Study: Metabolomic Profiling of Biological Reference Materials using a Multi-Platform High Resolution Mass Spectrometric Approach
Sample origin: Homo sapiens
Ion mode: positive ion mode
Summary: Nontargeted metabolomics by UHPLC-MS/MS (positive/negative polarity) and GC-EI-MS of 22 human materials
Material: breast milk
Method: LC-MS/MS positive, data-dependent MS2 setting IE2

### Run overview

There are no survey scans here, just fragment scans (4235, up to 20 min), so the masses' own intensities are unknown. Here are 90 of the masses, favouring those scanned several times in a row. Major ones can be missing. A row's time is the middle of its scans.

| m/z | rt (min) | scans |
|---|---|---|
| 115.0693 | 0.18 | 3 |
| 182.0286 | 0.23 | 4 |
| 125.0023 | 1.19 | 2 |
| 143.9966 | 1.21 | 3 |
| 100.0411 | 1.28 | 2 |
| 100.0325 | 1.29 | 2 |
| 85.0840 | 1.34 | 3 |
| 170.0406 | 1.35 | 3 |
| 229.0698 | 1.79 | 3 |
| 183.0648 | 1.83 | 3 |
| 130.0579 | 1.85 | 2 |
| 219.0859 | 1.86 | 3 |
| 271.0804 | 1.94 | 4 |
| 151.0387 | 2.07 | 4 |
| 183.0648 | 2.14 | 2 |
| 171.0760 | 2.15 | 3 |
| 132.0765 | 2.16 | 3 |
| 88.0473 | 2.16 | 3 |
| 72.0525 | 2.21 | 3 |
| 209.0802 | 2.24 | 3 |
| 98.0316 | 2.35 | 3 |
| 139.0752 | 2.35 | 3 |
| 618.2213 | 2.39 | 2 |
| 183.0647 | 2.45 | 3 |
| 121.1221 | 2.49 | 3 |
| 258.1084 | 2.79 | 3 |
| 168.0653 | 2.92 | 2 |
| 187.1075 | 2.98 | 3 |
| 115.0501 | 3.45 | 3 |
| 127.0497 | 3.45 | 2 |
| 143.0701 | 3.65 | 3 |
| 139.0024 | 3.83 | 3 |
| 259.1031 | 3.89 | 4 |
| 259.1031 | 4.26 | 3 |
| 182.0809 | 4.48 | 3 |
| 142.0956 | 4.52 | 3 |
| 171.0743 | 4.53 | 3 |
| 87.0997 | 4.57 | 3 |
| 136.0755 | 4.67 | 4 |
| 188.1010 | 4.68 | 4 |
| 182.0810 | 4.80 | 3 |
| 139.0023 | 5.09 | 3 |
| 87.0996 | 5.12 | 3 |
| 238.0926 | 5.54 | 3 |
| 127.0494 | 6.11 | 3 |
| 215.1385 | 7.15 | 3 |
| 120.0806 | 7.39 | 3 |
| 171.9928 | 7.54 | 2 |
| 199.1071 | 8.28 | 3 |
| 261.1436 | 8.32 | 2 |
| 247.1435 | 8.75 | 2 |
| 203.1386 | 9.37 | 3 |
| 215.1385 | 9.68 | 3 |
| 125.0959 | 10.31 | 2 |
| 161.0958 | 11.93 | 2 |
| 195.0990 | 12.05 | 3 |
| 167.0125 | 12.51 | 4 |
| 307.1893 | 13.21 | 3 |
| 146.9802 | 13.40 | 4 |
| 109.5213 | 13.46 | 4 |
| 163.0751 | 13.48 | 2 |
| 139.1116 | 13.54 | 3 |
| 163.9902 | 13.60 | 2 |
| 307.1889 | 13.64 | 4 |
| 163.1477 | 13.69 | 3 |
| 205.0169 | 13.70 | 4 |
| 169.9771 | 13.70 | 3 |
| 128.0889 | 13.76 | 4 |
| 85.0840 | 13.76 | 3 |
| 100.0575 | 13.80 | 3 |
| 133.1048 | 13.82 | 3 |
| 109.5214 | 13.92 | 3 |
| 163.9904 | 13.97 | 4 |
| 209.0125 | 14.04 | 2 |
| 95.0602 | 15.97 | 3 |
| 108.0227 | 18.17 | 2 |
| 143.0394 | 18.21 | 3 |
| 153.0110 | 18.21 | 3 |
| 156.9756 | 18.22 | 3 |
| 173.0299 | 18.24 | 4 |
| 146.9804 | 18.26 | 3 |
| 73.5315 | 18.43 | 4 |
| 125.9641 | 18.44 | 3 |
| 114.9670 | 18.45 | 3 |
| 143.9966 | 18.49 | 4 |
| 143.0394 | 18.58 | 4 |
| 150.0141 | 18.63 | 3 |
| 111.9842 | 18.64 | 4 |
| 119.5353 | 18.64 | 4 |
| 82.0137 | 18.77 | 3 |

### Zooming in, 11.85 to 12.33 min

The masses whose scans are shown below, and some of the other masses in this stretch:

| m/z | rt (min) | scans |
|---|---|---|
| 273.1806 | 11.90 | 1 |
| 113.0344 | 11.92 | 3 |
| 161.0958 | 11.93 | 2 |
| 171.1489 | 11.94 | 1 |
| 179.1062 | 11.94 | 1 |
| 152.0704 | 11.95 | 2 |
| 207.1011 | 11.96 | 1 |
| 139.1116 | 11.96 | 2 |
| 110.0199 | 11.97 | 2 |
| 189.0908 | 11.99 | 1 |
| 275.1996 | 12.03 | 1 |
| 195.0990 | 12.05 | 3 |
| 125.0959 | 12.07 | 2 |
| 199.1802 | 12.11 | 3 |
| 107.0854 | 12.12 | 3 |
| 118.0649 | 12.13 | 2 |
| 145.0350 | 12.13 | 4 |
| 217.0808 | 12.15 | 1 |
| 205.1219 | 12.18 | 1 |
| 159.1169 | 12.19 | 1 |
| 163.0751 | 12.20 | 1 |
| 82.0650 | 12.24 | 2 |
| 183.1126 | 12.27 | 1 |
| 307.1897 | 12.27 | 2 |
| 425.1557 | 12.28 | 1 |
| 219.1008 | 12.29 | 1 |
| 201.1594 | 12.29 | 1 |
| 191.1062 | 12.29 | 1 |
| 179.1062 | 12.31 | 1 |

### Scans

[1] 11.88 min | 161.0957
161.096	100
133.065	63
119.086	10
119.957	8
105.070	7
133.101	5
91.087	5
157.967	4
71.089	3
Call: Ion formula C11H13O+; adduct and structure open. Estimated probability 1.00.
Chance of each structure for C11H14O2 [M+H-H2O]+:
Ethyl 3-phenylpropionate, CCOC(=O)CCc1ccccc1 0.15
1-[4-(1-hydroxypropyl)phenyl]ethanone, CCC(O)c1ccc(C(C)=O)cc1 0.05
3-(4-ethylphenyl)propanoic Acid, CCc1ccc(CCC(=O)O)cc1 0.03
something else 0.77
Peaks:
105.070: C8H9+ (C3H4O lost)
119.086: C9H11+ (C2H2O lost)
133.065: C9H9O+ (C2H4 lost)
133.101: C10H13+ (CO lost)
161.096: precursor

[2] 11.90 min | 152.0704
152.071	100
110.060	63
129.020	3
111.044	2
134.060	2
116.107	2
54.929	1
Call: Ion formula C8H10NO2+; adduct and structure open. Estimated probability 1.00.
Peaks:
110.060: C6H8NO+ (C2H2O lost)
152.071: precursor

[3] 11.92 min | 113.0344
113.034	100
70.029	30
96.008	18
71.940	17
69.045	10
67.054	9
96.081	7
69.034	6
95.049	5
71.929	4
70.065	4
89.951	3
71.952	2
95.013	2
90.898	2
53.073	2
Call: Tentatively Uracil, O=c1cc[nH]c(=O)[nH]1 (C4H4N2O2, [M+H]+). Estimated probability 0.63.
Chance of each structure for C4H4N2O2 [M+H]+:
Uracil, O=c1cc[nH]c(=O)[nH]1 0.63
something else 0.37
Peaks:
69.045: C3H5N2+ (CO2 lost)
70.029: C3H4NO+ (HNCO lost)
96.008: C4H2NO2+ (NH3 lost)
113.034: precursor

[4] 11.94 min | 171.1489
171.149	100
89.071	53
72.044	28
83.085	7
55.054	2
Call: C9H19N2O+; most likely C9H18N2O as [M+H]+. No structure assigned. Estimated probability 0.91.
Chance of each structure for C9H18N2O [M+H]+:
3-Cyclohexyl-1,1-dimethylurea, CN(C)C(=O)NC1CCCCC1 0.28
something else 0.72
Peaks:
72.044: C3H6NO+ (C6H13N lost)
83.085: C6H11+ (C3H8N2O lost)
89.071: C3H9N2O+ (C6H10 lost)
171.149: precursor

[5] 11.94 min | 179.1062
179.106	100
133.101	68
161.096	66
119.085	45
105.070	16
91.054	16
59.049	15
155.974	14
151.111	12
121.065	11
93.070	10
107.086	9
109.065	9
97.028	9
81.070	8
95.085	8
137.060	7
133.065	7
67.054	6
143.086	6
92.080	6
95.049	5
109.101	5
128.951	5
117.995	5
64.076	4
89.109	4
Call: Ion formula C11H15O2+; adduct and structure open. Estimated probability 1.00.
Peaks:
59.049: C3H7O+
67.054: C5H7+
81.070: C6H9+ (C5H6O2 lost)
91.054: C7H7+ (C4H8O2 lost)
93.070: C7H9+ (C4H6O2 lost)
95.049: C6H7O+ (C5H8O lost)
95.085: C7H11+ (C4H4O2 lost)
97.028: C5H5O2+ (C6H10 lost)
105.070: C8H9+ (C3H6O2 lost)
107.086: C8H11+ (C3H4O2 lost)
109.065: C7H9O+ (C4H6O lost)
109.101: C8H13+ (C3H2O2 lost)
119.085: C9H11+ (C2H4O2 lost)
121.065: C8H9O+ (C3H6O lost)
133.065: C9H9O+ (C2H6O lost)
133.101: C10H13+ (CH2O2 lost)
137.060: C8H9O2+ (C3H6 lost)
143.086: C11H11+ (2 H2O lost)
151.111: C10H15O+ (CO lost)
161.096: C11H13O+ (H2O lost)
179.106: precursor

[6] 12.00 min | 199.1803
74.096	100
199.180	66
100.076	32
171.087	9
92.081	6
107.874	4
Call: C11H23N2O+; most likely C11H22N2O as [M+H]+. No structure assigned. Estimated probability 0.98. Likely class: Organic carbonic acids and derivatives.
Chance of each structure for C11H22N2O [M+H]+:
3-cyclohexyl-1,1-diethylurea, CCN(CC)C(=O)NC1CCCCC1 0.20
3-(cyclopentylmethyl)-1,1-diethylurea, CCN(CC)C(=O)NCC1CCCC1 0.04
something else 0.76
Peaks:
74.096: C4H12N+
100.076: C5H10NO+ (C6H13N lost)
199.180: precursor

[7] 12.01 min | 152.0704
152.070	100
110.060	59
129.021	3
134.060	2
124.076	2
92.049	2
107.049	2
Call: Ion formula C8H10NO2+; adduct and structure open. Estimated probability 1.00.
Peaks:
110.060: C6H8NO+ (C2H2O lost)
152.070: precursor

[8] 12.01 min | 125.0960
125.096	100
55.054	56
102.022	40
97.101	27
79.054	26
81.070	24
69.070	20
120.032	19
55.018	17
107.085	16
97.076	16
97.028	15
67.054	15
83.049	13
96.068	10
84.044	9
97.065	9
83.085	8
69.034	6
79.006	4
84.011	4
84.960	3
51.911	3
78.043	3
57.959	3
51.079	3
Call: Ion formula C8H13O+; adduct and structure open. Estimated probability 1.00.
Peaks:
55.018: C3H3O+ (C5H10 lost)
55.054: C4H7+ (C4H6O lost)
67.054: C5H7+ (C3H6O lost)
69.034: C4H5O+ (C4H8 lost)
69.070: C5H9+ (C3H4O lost)
79.054: C6H7+ (C2H6O lost)
81.070: C6H9+ (C2H4O lost)
83.049: C5H7O+ (C3H6 lost)
83.085: C6H11+ (C2H2O lost)
97.065: C6H9O+ (C2H4 lost)
97.101: C7H13+ (CO lost)
107.085: C8H11+ (H2O lost)
125.096: precursor

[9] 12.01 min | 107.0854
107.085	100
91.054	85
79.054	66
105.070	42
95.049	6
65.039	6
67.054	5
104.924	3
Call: Ion formula C8H11+; adduct and structure open. Estimated probability 1.00.
Peaks:
65.039: C5H5+ (C3H6 lost)
67.054: C5H7+ (C3H4 lost)
79.054: C6H7+ (C2H4 lost)
91.054: C7H7+ (CH4 lost)
107.085: precursor

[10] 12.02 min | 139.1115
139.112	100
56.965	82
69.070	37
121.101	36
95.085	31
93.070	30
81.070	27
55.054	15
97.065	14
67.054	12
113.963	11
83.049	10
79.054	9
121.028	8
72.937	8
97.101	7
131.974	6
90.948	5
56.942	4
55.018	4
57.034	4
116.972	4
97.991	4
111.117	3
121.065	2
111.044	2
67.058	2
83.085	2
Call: Ion formula C9H15O+; adduct and structure open. Estimated probability 1.00.
Chance of each structure:
Trans,cis-2,6-Nonadienal, CCC=CCCC=CC=O as [M+H]+ 0.10
4-Hydroxynonenal, CCCCCC(O)C=CC=O as [M+H-H2O]+ 0.05
2-prop-2-enylcyclohexan-1-one, C=CCC1CCCCC1=O as [M+H]+ 0.03
something else 0.82
Peaks:
55.018: C3H3O+ (C6H12 lost)
55.054: C4H7+ (C5H8O lost)
57.034: C3H5O+ (C6H10 lost)
67.054: C5H7+ (C4H8O lost)
69.070: C5H9+ (C4H6O lost)
79.054: C6H7+ (C3H8O lost)
81.070: C6H9+ (C3H6O lost)
83.049: C5H7O+ (C4H8 lost)
93.070: C7H9+ (C2H6O lost)
95.085: C7H11+ (C2H4O lost)
97.065: C6H9O+ (C3H6 lost)
97.101: C7H13+ (C2H2O lost)
121.101: C9H13+ (H2O lost)
139.112: precursor

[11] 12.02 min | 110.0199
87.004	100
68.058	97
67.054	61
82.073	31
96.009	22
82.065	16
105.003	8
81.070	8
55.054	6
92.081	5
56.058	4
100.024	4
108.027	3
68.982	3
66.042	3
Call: Reads as inorganic or metal-containing ion. This scan alone may not settle the call. Estimated probability 0.90.

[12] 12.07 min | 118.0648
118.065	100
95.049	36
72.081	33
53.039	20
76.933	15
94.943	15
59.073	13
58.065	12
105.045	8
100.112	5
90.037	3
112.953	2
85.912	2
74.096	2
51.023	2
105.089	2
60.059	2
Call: Ion formula C8H8N+; adduct and structure open.

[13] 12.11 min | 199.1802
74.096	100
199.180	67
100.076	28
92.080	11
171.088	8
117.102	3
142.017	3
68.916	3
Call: C11H23N2O+; most likely C11H22N2O as [M+H]+. No structure assigned. Estimated probability 0.97. Likely class: Organic carbonic acids and derivatives.
Chance of each structure for C11H22N2O [M+H]+:
3-cyclohexyl-1,1-diethylurea, CCN(CC)C(=O)NC1CCCCC1 0.20
3-(cyclopentylmethyl)-1,1-diethylurea, CCN(CC)C(=O)NCC1CCCC1 0.04
something else 0.76
Peaks:
74.096: C4H12N+
100.076: C5H10NO+ (C6H13N lost)
199.180: precursor

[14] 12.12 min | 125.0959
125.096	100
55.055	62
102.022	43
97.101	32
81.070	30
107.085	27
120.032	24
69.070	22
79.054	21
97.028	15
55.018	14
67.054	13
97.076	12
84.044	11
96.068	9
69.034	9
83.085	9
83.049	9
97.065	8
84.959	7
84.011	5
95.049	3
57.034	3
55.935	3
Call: Ion formula C8H13O+; adduct and structure open. Estimated probability 1.00.
Peaks:
55.018: C3H3O+ (C5H10 lost)
55.055: C4H7+ (C4H6O lost)
57.034: C3H5O+ (C5H8 lost)
67.054: C5H7+ (C3H6O lost)
69.034: C4H5O+ (C4H8 lost)
69.070: C5H9+ (C3H4O lost)
79.054: C6H7+ (C2H6O lost)
81.070: C6H9+ (C2H4O lost)
83.049: C5H7O+ (C3H6 lost)
83.085: C6H11+ (C2H2O lost)
95.049: C6H7O+ (C2H6 lost)
97.065: C6H9O+ (C2H4 lost)
97.101: C7H13+ (CO lost)
107.085: C8H11+ (H2O lost)
125.096: precursor

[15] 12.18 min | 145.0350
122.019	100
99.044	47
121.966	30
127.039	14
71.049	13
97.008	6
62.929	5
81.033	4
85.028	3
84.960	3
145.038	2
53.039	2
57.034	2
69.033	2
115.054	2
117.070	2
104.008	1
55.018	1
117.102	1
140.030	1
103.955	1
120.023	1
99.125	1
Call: Fragments with one fitting formula: 99.044 C5H7O2+, 71.049 C4H7O+.

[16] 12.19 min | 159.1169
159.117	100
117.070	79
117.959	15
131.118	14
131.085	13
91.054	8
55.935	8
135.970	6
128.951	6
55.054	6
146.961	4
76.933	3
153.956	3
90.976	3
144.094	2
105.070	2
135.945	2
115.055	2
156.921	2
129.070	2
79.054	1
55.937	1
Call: Tentative composition C12H15+. May be an in-source fragment. Estimated probability 0.68.
Peaks:
55.054: C4H7+
91.054: C7H7+ (C5H8 lost)
117.070: C9H9+ (C3H6 lost)
131.085: C10H11+ (C2H4 lost)
159.117: precursor

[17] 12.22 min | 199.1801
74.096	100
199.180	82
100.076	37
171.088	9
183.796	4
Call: C11H23N2O+; most likely C11H22N2O as [M+H]+. No structure assigned. Estimated probability 0.98. Likely class: Organic carbonic acids and derivatives.
Chance of each structure for C11H22N2O [M+H]+:
3-cyclohexyl-1,1-diethylurea, CCN(CC)C(=O)NC1CCCCC1 0.20
3-(cyclopentylmethyl)-1,1-diethylurea, CCN(CC)C(=O)NCC1CCCC1 0.04
something else 0.76
Peaks:
74.096: C4H12N+
100.076: C5H10NO+ (C6H13N lost)
199.180: precursor

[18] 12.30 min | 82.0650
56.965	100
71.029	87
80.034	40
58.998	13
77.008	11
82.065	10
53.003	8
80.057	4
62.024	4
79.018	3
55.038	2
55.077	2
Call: Ion formula C5H8N+; adduct and structure open. This ion alone may not settle the call. Much of the strong signal is not assigned to this ion.

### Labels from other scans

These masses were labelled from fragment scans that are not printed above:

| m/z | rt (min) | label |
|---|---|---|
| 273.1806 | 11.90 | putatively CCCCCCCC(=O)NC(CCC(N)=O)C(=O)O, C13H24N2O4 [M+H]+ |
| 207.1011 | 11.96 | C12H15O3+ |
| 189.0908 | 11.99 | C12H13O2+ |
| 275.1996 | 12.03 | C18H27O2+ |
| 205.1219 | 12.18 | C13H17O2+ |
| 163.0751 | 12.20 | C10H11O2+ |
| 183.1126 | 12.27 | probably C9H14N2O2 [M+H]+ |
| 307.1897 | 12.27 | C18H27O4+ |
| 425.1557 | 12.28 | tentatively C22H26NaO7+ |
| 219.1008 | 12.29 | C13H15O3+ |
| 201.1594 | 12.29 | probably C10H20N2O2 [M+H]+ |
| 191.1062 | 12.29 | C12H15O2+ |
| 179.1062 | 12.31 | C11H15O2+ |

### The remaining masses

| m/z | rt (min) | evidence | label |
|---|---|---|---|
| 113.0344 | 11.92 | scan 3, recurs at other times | tentatively Uracil, C4H4N2O2 [M+H]+ (perhaps background, or a peak's tail) |
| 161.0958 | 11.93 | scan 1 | C11H13O+ |
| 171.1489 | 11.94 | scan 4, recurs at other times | probably C9H18N2O [M+H]+ (perhaps background, or a peak's tail) |
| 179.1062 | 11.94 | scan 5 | C11H15O2+ |
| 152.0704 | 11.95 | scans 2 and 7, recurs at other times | C8H10NO2+ (perhaps background, or a peak's tail) |
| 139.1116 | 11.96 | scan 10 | C9H15O+ |
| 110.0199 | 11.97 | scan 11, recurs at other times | probably an inorganic or metal-containing ion (perhaps background, or a peak's tail) |
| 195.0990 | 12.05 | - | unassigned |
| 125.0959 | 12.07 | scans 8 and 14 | C8H13O+ |
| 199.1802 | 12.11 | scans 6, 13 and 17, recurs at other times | probably C11H22N2O [M+H]+ (perhaps background, or a peak's tail) |
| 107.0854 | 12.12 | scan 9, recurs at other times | C8H11+ (perhaps background, or a peak's tail) |
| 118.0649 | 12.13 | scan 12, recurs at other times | probably C8H8N+ (perhaps background, or a peak's tail) |
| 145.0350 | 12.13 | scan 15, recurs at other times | unassigned (perhaps background, or a peak's tail) |
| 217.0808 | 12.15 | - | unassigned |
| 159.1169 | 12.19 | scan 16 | tentatively C12H15+ |
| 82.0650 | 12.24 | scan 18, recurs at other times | probably C5H8N+ (the spectrum may be mixed) (perhaps background, or a peak's tail) |